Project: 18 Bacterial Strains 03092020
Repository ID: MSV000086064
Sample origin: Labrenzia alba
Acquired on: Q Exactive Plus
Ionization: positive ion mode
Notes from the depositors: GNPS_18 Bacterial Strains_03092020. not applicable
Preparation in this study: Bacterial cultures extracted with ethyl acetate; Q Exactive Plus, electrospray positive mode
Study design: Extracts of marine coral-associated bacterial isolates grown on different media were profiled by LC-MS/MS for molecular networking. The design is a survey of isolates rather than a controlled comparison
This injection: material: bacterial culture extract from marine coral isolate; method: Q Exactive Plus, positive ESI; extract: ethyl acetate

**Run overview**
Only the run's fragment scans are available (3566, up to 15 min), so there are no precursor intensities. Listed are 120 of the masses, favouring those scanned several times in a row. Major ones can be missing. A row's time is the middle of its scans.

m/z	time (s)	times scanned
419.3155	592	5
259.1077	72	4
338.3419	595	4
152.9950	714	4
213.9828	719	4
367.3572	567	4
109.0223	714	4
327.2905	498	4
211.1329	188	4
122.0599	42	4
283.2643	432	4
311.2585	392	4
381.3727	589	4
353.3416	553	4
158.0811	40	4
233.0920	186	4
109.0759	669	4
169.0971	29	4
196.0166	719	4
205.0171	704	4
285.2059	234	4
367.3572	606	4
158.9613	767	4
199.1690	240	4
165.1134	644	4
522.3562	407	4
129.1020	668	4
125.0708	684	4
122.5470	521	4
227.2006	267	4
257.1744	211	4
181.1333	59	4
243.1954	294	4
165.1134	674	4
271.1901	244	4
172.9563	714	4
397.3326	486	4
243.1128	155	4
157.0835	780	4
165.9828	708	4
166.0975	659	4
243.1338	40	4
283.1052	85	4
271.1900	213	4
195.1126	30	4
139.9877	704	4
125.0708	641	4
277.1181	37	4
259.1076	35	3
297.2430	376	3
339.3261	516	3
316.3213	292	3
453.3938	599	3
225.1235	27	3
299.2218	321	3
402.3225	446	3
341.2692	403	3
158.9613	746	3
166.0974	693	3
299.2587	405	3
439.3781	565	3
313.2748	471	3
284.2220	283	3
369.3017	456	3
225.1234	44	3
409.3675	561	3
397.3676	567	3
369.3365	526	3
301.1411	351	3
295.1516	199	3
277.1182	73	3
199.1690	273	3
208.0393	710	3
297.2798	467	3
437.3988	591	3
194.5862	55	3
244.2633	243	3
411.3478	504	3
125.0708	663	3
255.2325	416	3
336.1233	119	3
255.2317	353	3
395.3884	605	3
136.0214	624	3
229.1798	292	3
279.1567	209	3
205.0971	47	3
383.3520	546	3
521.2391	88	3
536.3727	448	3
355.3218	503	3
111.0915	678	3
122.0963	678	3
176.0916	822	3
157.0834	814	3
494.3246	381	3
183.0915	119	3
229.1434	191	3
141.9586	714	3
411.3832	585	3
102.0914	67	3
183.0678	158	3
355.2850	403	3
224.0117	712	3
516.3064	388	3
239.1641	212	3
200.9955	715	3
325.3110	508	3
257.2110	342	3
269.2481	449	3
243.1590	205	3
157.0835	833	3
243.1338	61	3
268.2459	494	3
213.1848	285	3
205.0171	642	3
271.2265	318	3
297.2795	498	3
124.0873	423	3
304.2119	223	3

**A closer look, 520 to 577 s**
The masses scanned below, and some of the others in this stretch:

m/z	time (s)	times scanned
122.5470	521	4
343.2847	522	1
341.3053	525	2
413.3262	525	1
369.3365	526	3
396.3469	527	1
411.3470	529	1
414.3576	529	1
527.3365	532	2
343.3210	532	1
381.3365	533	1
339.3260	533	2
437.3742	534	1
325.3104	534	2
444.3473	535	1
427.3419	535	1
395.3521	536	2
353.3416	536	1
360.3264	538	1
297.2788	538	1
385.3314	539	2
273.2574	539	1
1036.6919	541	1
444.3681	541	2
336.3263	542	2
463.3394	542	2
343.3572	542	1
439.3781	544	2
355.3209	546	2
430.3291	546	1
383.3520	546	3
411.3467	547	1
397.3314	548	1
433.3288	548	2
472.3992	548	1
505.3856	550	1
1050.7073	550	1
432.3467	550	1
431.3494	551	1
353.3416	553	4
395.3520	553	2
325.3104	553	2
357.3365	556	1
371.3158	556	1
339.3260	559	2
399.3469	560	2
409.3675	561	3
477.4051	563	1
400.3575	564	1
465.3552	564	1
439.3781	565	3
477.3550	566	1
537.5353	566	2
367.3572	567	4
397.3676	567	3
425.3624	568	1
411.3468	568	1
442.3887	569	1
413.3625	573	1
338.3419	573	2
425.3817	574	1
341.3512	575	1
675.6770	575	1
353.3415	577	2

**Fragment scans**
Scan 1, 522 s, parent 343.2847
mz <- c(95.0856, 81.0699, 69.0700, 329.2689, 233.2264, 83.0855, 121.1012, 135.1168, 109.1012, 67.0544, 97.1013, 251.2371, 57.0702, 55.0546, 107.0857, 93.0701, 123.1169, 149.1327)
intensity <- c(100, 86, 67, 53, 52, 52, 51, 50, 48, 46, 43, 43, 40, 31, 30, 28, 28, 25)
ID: C20H39O4+; most likely C20H38O4 as [M+H]+. No structure assigned.
Possible structures for C20H38O4 [M+H]+ (probability):
- Dimethyl octadecanedioate, COC(=O)CCCCCCCCCCCCCCCCC(=O)OC, p=19%
- not listed, p=81%
Annotated peaks:
- 55.0546: C4H7+
- 57.0702: C4H9+
- 67.0544: C5H7+
- 69.0700: C5H9+
- 81.0699: C6H9+
- 83.0855: C6H11+
- 93.0701: C7H9+
- 95.0856: C7H11+
- 97.1013: C7H13+
- 107.0857: C8H11+
- 109.1012: C8H13+
- 121.1012: C9H13+
- 123.1169: C9H15+
- 135.1168: C10H15+
- 149.1327: C11H17+
- 233.2264: C17H29+
- 251.2371: C17H31O+ loss of C3H8O3
- 329.2689: C19H37O4+ loss of CH2

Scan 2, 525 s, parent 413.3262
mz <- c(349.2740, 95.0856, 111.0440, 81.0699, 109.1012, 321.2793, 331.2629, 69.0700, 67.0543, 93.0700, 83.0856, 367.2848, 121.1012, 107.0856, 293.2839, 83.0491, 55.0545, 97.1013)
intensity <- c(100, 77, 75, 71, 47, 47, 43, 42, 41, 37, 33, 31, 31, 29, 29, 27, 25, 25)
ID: C24H45O5+; most likely C24H44O5 as [M+H]+. No structure assigned.
Possible structures for C24H44O5 [M+H]+ (probability):
- CCCCCCCCCCCCCCCCC1(OC)C=CC(CC(=O)OC)OO1, p=28%
- not listed, p=72%
Annotated peaks:
- 55.0545: C4H7+
- 67.0543: C5H7+
- 69.0700: C5H9+
- 81.0699: C6H9+
- 83.0491: C5H7O+
- 83.0856: C6H11+
- 93.0700: C7H9+
- 95.0856: C7H11+
- 97.1013: C7H13+
- 107.0856: C8H11+
- 109.1012: C8H13+
- 111.0440: C6H7O2+
- 121.1012: C9H13+
- 293.2839: C20H37O+
- 321.2793: C21H37O2+ loss of C3H8O3
- 331.2629: C22H35O2+
- 349.2740: C22H37O3+
- 367.2848: C22H39O4+ loss of C2H6O

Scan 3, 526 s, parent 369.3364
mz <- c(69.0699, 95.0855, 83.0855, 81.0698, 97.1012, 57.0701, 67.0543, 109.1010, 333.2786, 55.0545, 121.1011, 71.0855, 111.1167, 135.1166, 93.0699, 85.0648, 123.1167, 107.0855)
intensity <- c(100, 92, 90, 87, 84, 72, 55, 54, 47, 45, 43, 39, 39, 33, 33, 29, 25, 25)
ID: The ion is C23H45O3+.
Annotated peaks:
- 55.0545: C4H7+
- 57.0701: C4H9+
- 67.0543: C5H7+
- 69.0699: C5H9+
- 71.0855: C5H11+
- 81.0698: C6H9+
- 83.0855: C6H11+
- 85.0648: C5H9O+
- 93.0699: C7H9+
- 95.0855: C7H11+
- 97.1012: C7H13+
- 107.0855: C8H11+
- 109.1010: C8H13+
- 111.1167: C8H15+
- 121.1011: C9H13+
- 123.1167: C9H15+
- 135.1166: C10H15+

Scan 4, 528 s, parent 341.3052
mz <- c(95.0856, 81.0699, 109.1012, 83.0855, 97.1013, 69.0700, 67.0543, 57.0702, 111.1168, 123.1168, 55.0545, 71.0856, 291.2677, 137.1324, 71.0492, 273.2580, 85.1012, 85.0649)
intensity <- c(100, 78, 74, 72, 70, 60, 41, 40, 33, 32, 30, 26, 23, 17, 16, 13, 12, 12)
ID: The ion is C21H41O3+.
Annotated peaks:
- 55.0545: C4H7+
- 57.0702: C4H9+
- 67.0543: C5H7+
- 69.0700: C5H9+
- 71.0492: C4H7O+
- 71.0856: C5H11+
- 81.0699: C6H9+
- 83.0855: C6H11+
- 85.0649: C5H9O+
- 85.1012: C6H13+
- 95.0856: C7H11+
- 97.1013: C7H13+
- 109.1012: C8H13+
- 111.1168: C8H15+
- 123.1168: C9H15+
- 137.1324: C10H17+
- 273.2580: C20H33+
- 291.2677: C20H35O+

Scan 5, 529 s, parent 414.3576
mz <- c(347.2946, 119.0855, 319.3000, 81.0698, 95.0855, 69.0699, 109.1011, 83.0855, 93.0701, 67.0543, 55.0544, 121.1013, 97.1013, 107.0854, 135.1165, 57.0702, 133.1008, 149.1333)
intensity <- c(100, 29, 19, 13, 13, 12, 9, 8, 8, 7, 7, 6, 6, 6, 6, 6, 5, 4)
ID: The ion is C24H48NO4+.
Annotated peaks:
- 55.0544: C4H7+
- 57.0702: C4H9+
- 67.0543: C5H7+
- 69.0699: C5H9+
- 81.0698: C6H9+
- 83.0855: C6H11+
- 93.0701: C7H9+
- 95.0855: C7H11+
- 97.1013: C7H13+
- 107.0854: C8H11+
- 109.1011: C8H13+
- 119.0855: C9H11+
- 121.1013: C9H13+
- 133.1008: C10H13+
- 135.1165: C10H15+
- 149.1333: C11H17+
- 319.3000: C22H39O+
- 347.2946: C23H39O2+

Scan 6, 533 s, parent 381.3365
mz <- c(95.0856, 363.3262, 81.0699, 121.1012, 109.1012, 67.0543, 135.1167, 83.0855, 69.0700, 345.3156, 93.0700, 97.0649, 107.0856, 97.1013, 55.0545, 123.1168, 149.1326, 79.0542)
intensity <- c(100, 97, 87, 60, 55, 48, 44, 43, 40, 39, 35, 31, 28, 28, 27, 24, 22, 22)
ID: The ion is C24H45O3+. Likely class: Fatty Acyls.
Annotated peaks:
- 55.0545: C4H7+
- 67.0543: C5H7+
- 69.0700: C5H9+
- 79.0542: C6H7+
- 81.0699: C6H9+
- 83.0855: C6H11+
- 93.0700: C7H9+
- 95.0856: C7H11+
- 97.0649: C6H9O+
- 97.1013: C7H13+
- 107.0856: C8H11+
- 109.1012: C8H13+
- 121.1012: C9H13+
- 123.1168: C9H15+
- 135.1167: C10H15+
- 149.1326: C11H17+
- 345.3156: C24H41O+ loss of 2 H2O
- 363.3262: C24H43O2+ loss of H2O

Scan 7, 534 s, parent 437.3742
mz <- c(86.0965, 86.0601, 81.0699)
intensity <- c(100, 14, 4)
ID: Tentative composition C26H49N2O3+. Likely class: Carboxylic acids and derivatives.
Annotated peaks:
- 81.0699: C6H9+
- 86.0601: C4H8NO+
- 86.0965: C5H12N+

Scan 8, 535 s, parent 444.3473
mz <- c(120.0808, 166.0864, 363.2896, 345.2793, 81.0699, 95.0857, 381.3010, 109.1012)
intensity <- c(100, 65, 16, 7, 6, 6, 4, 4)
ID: C28H46NO3+; most likely C28H45NO3 as [M+H]+. No structure assigned. Likely class: Carboxylic acids and derivatives.
Annotated peaks:
- 81.0699: C6H9+
- 95.0857: C7H11+
- 109.1012: C8H13+
- 120.0808: C8H10N+
- 166.0864: C9H12NO2+
- 345.2793: C23H37O2+ loss of C5H9NO
- 363.2896: C23H39O3+ loss of C5H7N

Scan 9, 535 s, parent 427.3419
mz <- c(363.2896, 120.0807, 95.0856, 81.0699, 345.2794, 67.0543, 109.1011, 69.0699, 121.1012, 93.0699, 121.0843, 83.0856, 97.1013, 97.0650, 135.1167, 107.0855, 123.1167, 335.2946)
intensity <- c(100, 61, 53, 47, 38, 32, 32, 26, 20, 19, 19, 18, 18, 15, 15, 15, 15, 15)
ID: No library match. No formula scored well. By mass alone: 135.1167 C10H15+, 123.1167 C9H15+, 121.1012 C9H13+, 120.0807 C8H10N+, 109.1011 C8H13+, 107.0855 C8H11+, 97.1013 C7H13+, 97.0650 C6H9O+, 95.0856 C7H11+, 93.0699 C7H9+, 83.0856 C6H11+, 81.0699 C6H9+, 69.0699 C5H9+, 67.0543 C5H7+.

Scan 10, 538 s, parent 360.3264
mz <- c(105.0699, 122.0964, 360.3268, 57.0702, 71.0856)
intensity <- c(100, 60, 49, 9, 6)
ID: C24H42NO+; most likely C24H41NO as [M+H]+. No structure assigned. Likely class: Fatty Acyls.
Annotated peaks:
- 57.0702: C4H9+
- 71.0856: C5H11+
- 105.0699: C8H9+
- 122.0964: C8H12N+
- 360.3268: C24H42NO+ (precursor)

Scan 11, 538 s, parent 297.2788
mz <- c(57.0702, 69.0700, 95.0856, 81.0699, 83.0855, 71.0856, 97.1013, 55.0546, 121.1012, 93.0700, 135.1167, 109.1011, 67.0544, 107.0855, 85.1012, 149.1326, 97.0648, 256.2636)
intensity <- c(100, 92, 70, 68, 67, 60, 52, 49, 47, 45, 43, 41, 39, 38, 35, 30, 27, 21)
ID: The ion is C19H37O2+.
Annotated peaks:
- 55.0546: C4H7+
- 57.0702: C4H9+
- 67.0544: C5H7+
- 69.0700: C5H9+
- 71.0856: C5H11+
- 81.0699: C6H9+
- 83.0855: C6H11+
- 85.1012: C6H13+
- 93.0700: C7H9+
- 95.0856: C7H11+
- 97.0648: C6H9O+
- 97.1013: C7H13+
- 107.0855: C8H11+
- 109.1011: C8H13+
- 121.1012: C9H13+
- 135.1167: C10H15+
- 149.1326: C11H17+

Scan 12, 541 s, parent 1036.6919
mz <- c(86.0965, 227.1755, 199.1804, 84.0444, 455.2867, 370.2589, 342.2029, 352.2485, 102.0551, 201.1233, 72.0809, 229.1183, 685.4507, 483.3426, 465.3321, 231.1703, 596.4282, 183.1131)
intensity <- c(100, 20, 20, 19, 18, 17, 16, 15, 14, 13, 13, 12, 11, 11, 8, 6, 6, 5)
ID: C53H94N7O13+; most likely C53H93N7O13 as [M+H]+. No structure assigned. Likely class: Peptidomimetics.
Annotated peaks:
- 72.0809: C4H10N+
- 84.0444: C4H6NO+
- 86.0965: C5H12N+
- 102.0551: C4H8NO2+
- 183.1131: C9H15N2O2+
- 199.1804: C11H23N2O+
- 201.1233: C9H17N2O3+
- 227.1755: C12H23N2O2+
- 229.1183: C10H17N2O4+
- 231.1703: C11H23N2O3+

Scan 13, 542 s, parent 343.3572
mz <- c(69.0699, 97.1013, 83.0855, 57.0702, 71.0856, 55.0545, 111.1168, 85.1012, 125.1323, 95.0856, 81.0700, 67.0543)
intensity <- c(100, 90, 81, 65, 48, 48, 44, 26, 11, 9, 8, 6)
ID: C22H47O2+; most likely C22H46O2 as [M+H]+. No structure assigned.
Possible structures for C22H46O2 [M+H]+ (probability):
- 1,22-Docosanediol, OCCCCCCCCCCCCCCCCCCCCCCO, p=6%
- docosane-1,13-diol, CCCCCCCCCC(O)CCCCCCCCCCCCO, p=5%
- CC(O)CCCCCCCCCCCCCCCCCCCCO (in silico), p=3%
- CCCCCCCCCCC(O)CCCCCCCCCCCO (in silico), p=3%
- not listed, p=83%
Annotated peaks:
- 55.0545: C4H7+
- 57.0702: C4H9+
- 67.0543: C5H7+
- 69.0699: C5H9+
- 71.0856: C5H11+
- 81.0700: C6H9+
- 83.0855: C6H11+
- 85.1012: C6H13+
- 95.0856: C7H11+
- 97.1013: C7H13+
- 111.1168: C8H15+
- 125.1323: C9H17+

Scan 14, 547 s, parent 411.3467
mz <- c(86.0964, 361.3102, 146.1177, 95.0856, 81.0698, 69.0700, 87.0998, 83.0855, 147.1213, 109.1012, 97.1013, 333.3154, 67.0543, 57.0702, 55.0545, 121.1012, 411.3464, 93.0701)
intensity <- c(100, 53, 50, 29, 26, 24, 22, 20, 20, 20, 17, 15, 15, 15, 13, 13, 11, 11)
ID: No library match. No formula scored well. By mass alone: 146.1177 C7H16NO2+, 121.1012 C9H13+, 109.1012 C8H13+, 97.1013 C7H13+, 95.0856 C7H11+, 93.0701 C7H9+, 86.0964 C5H12N+, 83.0855 C6H11+, 81.0698 C6H9+, 69.0700 C5H9+, 67.0543 C5H7+, 57.0702 C4H9+, 55.0545 C4H7+.

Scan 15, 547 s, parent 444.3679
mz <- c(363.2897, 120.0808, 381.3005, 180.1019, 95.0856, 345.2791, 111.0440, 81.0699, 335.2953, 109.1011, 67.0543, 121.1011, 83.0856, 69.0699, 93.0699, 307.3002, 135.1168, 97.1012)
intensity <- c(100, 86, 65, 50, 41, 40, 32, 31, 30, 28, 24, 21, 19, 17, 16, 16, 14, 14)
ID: The ion is C25H50NO5+.
Annotated peaks:
- 67.0543: C5H7+
- 69.0699: C5H9+
- 81.0699: C6H9+
- 83.0856: C6H11+
- 93.0699: C7H9+
- 95.0856: C7H11+
- 97.1012: C7H13+
- 109.1011: C8H13+
- 111.0440: C6H7O2+
- 121.1011: C9H13+
- 135.1168: C10H15+
- 180.1019: C10H14NO2+
- 307.3002: C21H39O+
- 335.2953: C22H39O2+
- 345.2791: C23H37O2+
- 363.2897: C23H39O3+
- 381.3005: C23H41O4+

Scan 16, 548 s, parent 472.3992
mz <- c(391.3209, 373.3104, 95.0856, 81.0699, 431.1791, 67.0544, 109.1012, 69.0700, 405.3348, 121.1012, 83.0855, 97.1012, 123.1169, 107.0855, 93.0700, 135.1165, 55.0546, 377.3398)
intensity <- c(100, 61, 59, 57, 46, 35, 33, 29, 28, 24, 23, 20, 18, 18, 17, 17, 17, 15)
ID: C27H54NO5+; most likely C27H50O5 as [M+NH4]+. No structure assigned.
Annotated peaks:
- 55.0546: C4H7+
- 67.0544: C5H7+
- 69.0700: C5H9+
- 81.0699: C6H9+
- 83.0855: C6H11+
- 93.0700: C7H9+
- 95.0856: C7H11+
- 97.1012: C7H13+
- 107.0855: C8H11+
- 109.1012: C8H13+
- 121.1012: C9H13+
- 123.1169: C9H15+
- 135.1165: C10H15+
- 373.3104: C25H41O2+
- 391.3209: C25H43O3+
- 405.3348: C26H45O3+

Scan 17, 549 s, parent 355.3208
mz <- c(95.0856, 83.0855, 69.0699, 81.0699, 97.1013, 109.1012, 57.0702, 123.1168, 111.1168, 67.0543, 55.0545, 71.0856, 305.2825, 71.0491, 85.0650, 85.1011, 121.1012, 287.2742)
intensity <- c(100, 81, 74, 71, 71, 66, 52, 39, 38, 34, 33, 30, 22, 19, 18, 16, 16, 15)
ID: The ion is C22H43O3+.
Annotated peaks:
- 55.0545: C4H7+
- 57.0702: C4H9+
- 67.0543: C5H7+
- 69.0699: C5H9+
- 71.0491: C4H7O+
- 71.0856: C5H11+
- 81.0699: C6H9+
- 83.0855: C6H11+
- 85.0650: C5H9O+
- 85.1011: C6H13+
- 95.0856: C7H11+
- 97.1013: C7H13+
- 109.1012: C8H13+
- 111.1168: C8H15+
- 121.1012: C9H13+
- 123.1168: C9H15+
- 287.2742: C21H35+

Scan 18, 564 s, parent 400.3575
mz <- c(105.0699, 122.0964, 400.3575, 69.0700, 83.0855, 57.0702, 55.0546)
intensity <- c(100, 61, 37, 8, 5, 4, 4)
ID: C27H46NO+; most likely C27H45NO as [M+H]+. No structure assigned.
Annotated peaks:
- 55.0546: C4H7+
- 57.0702: C4H9+
- 69.0700: C5H9+
- 83.0855: C6H11+
- 105.0699: C8H9+
- 122.0964: C8H12N+
- 400.3575: C27H46NO+ (precursor)

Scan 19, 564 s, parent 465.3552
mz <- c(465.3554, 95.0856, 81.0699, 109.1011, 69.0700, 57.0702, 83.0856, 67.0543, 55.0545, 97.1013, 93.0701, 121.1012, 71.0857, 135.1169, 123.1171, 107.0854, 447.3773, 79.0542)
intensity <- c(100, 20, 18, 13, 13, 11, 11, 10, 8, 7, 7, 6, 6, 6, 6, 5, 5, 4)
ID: The ion is C26H50NaO5+. Another ion of the same compound would help confirm this.
Annotated peaks:
- 55.0545: C4H7+
- 57.0702: C4H9+
- 67.0543: C5H7+
- 69.0700: C5H9+
- 71.0857: C5H11+
- 79.0542: C6H7+
- 81.0699: C6H9+
- 83.0856: C6H11+
- 93.0701: C7H9+
- 95.0856: C7H11+
- 97.1013: C7H13+
- 107.0854: C8H11+
- 109.1011: C8H13+
- 121.1012: C9H13+
- 123.1171: C9H15+
- 135.1169: C10H15+
- 465.3554: C26H50NaO5+ (precursor)

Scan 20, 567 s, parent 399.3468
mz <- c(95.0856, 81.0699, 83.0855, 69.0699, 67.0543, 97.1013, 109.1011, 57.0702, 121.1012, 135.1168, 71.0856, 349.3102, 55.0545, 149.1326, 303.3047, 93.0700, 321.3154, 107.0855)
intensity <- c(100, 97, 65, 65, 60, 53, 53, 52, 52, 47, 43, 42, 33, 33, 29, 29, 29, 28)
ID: Level 3: related to MG 24:1, with -C3H6 (-42.0470 Da). That gives C24H46O4 ([M+H]+). Suggests C3H6 fewer (shorter chain). The link is tentative.
Annotated peaks:
- 55.0545: C4H7+
- 57.0702: C4H9+
- 67.0543: C5H7+
- 69.0699: C5H9+
- 71.0856: C5H11+
- 81.0699: C6H9+
- 83.0855: C6H11+
- 93.0700: C7H9+
- 95.0856: C7H11+
- 97.1013: C7H13+
- 107.0855: C8H11+
- 109.1011: C8H13+
- 121.1012: C9H13+
- 135.1168: C10H15+
- 149.1326: C11H17+

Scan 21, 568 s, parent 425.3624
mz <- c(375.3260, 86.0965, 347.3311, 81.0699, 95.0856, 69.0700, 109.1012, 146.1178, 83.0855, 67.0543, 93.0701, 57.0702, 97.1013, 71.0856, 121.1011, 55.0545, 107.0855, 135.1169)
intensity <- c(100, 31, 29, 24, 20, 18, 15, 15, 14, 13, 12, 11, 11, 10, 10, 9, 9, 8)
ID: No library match. No formula scored well. By mass alone: 146.1178 C7H16NO2+, 135.1169 C10H15+, 121.1011 C9H13+, 109.1012 C8H13+, 107.0855 C8H11+, 97.1013 C7H13+, 95.0856 C7H11+, 93.0701 C7H9+, 86.0965 C5H12N+, 83.0855 C6H11+, 81.0699 C6H9+, 71.0856 C5H11+, 69.0700 C5H9+, 67.0543 C5H7+, 57.0702 C4H9+, 55.0545 C4H7+.

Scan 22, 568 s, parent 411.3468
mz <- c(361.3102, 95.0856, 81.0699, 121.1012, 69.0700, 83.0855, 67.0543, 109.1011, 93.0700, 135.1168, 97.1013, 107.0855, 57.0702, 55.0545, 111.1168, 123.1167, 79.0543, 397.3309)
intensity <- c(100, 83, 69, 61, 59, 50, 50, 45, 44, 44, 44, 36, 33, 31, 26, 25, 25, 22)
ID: The ion is C25H47O4+.
Annotated peaks:
- 55.0545: C4H7+
- 57.0702: C4H9+
- 67.0543: C5H7+
- 69.0700: C5H9+
- 79.0543: C6H7+
- 81.0699: C6H9+
- 83.0855: C6H11+
- 93.0700: C7H9+
- 95.0856: C7H11+
- 97.1013: C7H13+
- 107.0855: C8H11+
- 109.1011: C8H13+
- 111.1168: C8H15+
- 121.1012: C9H13+
- 123.1167: C9H15+
- 135.1168: C10H15+
- 361.3102: C24H41O2+
- 397.3309: C24H45O4+ loss of CH2

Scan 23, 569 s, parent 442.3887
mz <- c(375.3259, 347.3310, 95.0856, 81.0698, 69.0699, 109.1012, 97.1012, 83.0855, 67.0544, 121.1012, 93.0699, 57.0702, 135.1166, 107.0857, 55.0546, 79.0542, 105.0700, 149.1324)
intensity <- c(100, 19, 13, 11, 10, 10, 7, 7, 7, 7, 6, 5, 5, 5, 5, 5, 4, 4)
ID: The ion is C26H52NO4+.
Annotated peaks:
- 55.0546: C4H7+
- 57.0702: C4H9+
- 67.0544: C5H7+
- 69.0699: C5H9+
- 79.0542: C6H7+
- 81.0698: C6H9+
- 83.0855: C6H11+
- 93.0699: C7H9+
- 95.0856: C7H11+
- 97.1012: C7H13+
- 105.0700: C8H9+
- 107.0857: C8H11+
- 109.1012: C8H13+
- 121.1012: C9H13+
- 135.1166: C10H15+
- 149.1324: C11H17+
- 347.3310: C24H43O+
- 375.3259: C25H43O2+

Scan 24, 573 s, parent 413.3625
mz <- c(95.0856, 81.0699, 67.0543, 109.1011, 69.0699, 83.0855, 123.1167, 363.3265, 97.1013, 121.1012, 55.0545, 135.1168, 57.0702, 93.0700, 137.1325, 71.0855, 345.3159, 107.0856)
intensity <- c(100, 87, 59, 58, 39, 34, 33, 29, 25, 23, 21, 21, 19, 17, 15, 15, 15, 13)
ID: C25H49O4+; most likely C25H48O4 as [M+H]+. No structure assigned.
Possible structures for C25H48O4 [M+H]+ (probability):
- Pentacosanedioic acid, O=C(O)CCCCCCCCCCCCCCCCCCCCCCCC(=O)O, p=44%
- 2,2,4-tri(propan-2-yl)hexadecanedioic acid, CC(C)C(CCCCCCCCCCCC(=O)O)CC(C(=O)O)(C(C)C)C(C)C, p=3%
- not listed, p=53%
Annotated peaks:
- 55.0545: C4H7+
- 57.0702: C4H9+
- 67.0543: C5H7+
- 69.0699: C5H9+
- 71.0855: C5H11+
- 81.0699: C6H9+
- 83.0855: C6H11+
- 93.0700: C7H9+
- 95.0856: C7H11+
- 97.1013: C7H13+
- 107.0856: C8H11+
- 109.1011: C8H13+
- 121.1012: C9H13+
- 123.1167: C9H15+
- 135.1168: C10H15+
- 137.1325: C10H17+
- 345.3159: C24H41O+
- 363.3265: C24H43O2+

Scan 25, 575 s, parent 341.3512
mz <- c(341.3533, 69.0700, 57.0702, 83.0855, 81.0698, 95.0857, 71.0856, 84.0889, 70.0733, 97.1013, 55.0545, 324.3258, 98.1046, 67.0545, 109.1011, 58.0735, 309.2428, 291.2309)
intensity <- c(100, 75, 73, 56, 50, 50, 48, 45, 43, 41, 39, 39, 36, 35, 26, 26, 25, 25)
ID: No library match. Candidate ion formulas, none certain: C21H45N2O+, score 0.50. Neutral losses: NH3 to 324.3258. By mass alone: 109.1011 C8H13+, 97.1013 C7H13+, 95.0857 C7H11+, 83.0855 C6H11+, 81.0698 C6H9+, 71.0856 C5H11+, 69.0700 C5H9+, 67.0545 C5H7+, 57.0702 C4H9+, 55.0545 C4H7+.

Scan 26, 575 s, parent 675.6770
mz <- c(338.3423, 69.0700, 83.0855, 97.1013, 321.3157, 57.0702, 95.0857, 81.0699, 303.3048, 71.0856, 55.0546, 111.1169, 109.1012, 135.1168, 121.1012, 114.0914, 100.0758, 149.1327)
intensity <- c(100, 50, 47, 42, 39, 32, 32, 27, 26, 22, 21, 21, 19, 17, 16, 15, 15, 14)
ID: The ion is C44H87N2O2+. Likely class: Fatty Acyls.
Annotated peaks:
- 55.0546: C4H7+
- 57.0702: C4H9+
- 69.0700: C5H9+
- 71.0856: C5H11+
- 81.0699: C6H9+
- 83.0855: C6H11+
- 95.0857: C7H11+
- 97.1013: C7H13+
- 100.0758: C5H10NO+
- 109.1012: C8H13+
- 111.1169: C8H15+
- 114.0914: C6H12NO+
- 121.1012: C9H13+
- 135.1168: C10H15+
- 149.1327: C11H17+
- 303.3048: C22H39+
- 321.3157: C22H41O+
- 338.3423: C22H44NO+

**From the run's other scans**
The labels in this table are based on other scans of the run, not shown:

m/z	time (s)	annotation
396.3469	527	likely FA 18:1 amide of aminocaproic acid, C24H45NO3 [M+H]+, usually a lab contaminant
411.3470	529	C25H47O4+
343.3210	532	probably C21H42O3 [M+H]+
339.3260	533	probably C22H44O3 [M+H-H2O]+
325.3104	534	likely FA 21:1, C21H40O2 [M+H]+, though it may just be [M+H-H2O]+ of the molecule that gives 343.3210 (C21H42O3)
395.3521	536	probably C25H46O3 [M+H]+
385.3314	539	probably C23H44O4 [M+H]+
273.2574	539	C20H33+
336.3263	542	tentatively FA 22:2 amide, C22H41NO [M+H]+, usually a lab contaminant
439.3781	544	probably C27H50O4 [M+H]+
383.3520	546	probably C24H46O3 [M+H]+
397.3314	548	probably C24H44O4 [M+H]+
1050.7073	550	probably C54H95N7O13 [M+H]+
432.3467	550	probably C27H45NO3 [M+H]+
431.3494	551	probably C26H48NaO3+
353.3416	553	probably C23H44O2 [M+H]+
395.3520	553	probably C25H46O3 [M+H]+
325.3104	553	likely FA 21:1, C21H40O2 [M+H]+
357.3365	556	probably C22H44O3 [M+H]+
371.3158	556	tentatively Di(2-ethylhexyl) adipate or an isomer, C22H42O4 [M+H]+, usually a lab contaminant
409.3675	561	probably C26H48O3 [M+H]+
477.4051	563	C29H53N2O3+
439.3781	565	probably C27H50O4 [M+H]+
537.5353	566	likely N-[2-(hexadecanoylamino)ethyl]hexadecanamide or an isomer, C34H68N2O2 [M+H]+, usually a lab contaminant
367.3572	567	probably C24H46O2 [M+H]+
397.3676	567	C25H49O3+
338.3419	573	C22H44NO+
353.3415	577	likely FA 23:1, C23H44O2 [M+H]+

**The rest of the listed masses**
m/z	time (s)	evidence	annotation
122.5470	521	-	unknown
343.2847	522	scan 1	probably C20H38O4 [M+H]+
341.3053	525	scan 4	C21H41O3+
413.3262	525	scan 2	probably C24H44O5 [M+H]+
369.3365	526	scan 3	C23H45O3+
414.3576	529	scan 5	C24H48NO4+
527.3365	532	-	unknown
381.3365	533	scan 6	C24H45O3+
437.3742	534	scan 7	tentatively C26H49N2O3+
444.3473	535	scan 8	probably C28H45NO3 [M+H]+
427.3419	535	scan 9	unknown
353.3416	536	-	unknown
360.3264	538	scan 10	probably C24H41NO [M+H]+
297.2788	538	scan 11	C19H37O2+
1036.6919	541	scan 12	probably C53H93N7O13 [M+H]+
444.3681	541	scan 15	C25H50NO5+
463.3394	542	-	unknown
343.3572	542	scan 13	probably C22H46O2 [M+H]+
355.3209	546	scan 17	C22H43O3+
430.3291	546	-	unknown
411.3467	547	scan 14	unknown
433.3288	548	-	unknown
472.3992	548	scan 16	probably C27H50O5 [M+NH4]+
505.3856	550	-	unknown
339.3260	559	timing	probably [M+H-H2O]+ of the molecule that gives 357.3365 (C22H44O3)
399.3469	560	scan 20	probably C24H46O4 [M+H]+
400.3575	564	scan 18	probably C27H45NO [M+H]+
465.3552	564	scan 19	probably C26H50NaO5+
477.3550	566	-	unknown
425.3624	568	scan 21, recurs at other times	unknown (perhaps background, or a peak's tail)
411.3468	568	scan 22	C25H47O4+
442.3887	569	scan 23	C26H52NO4+
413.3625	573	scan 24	probably C25H48O4 [M+H]+
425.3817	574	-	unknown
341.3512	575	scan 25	unknown
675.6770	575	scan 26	C44H87N2O2+

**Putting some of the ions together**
- At 556 s, 2 masses probably come from one molecule, C22H44O3: 357.3365 [M+H]+ and 339.3260 [M+H-H2O]+.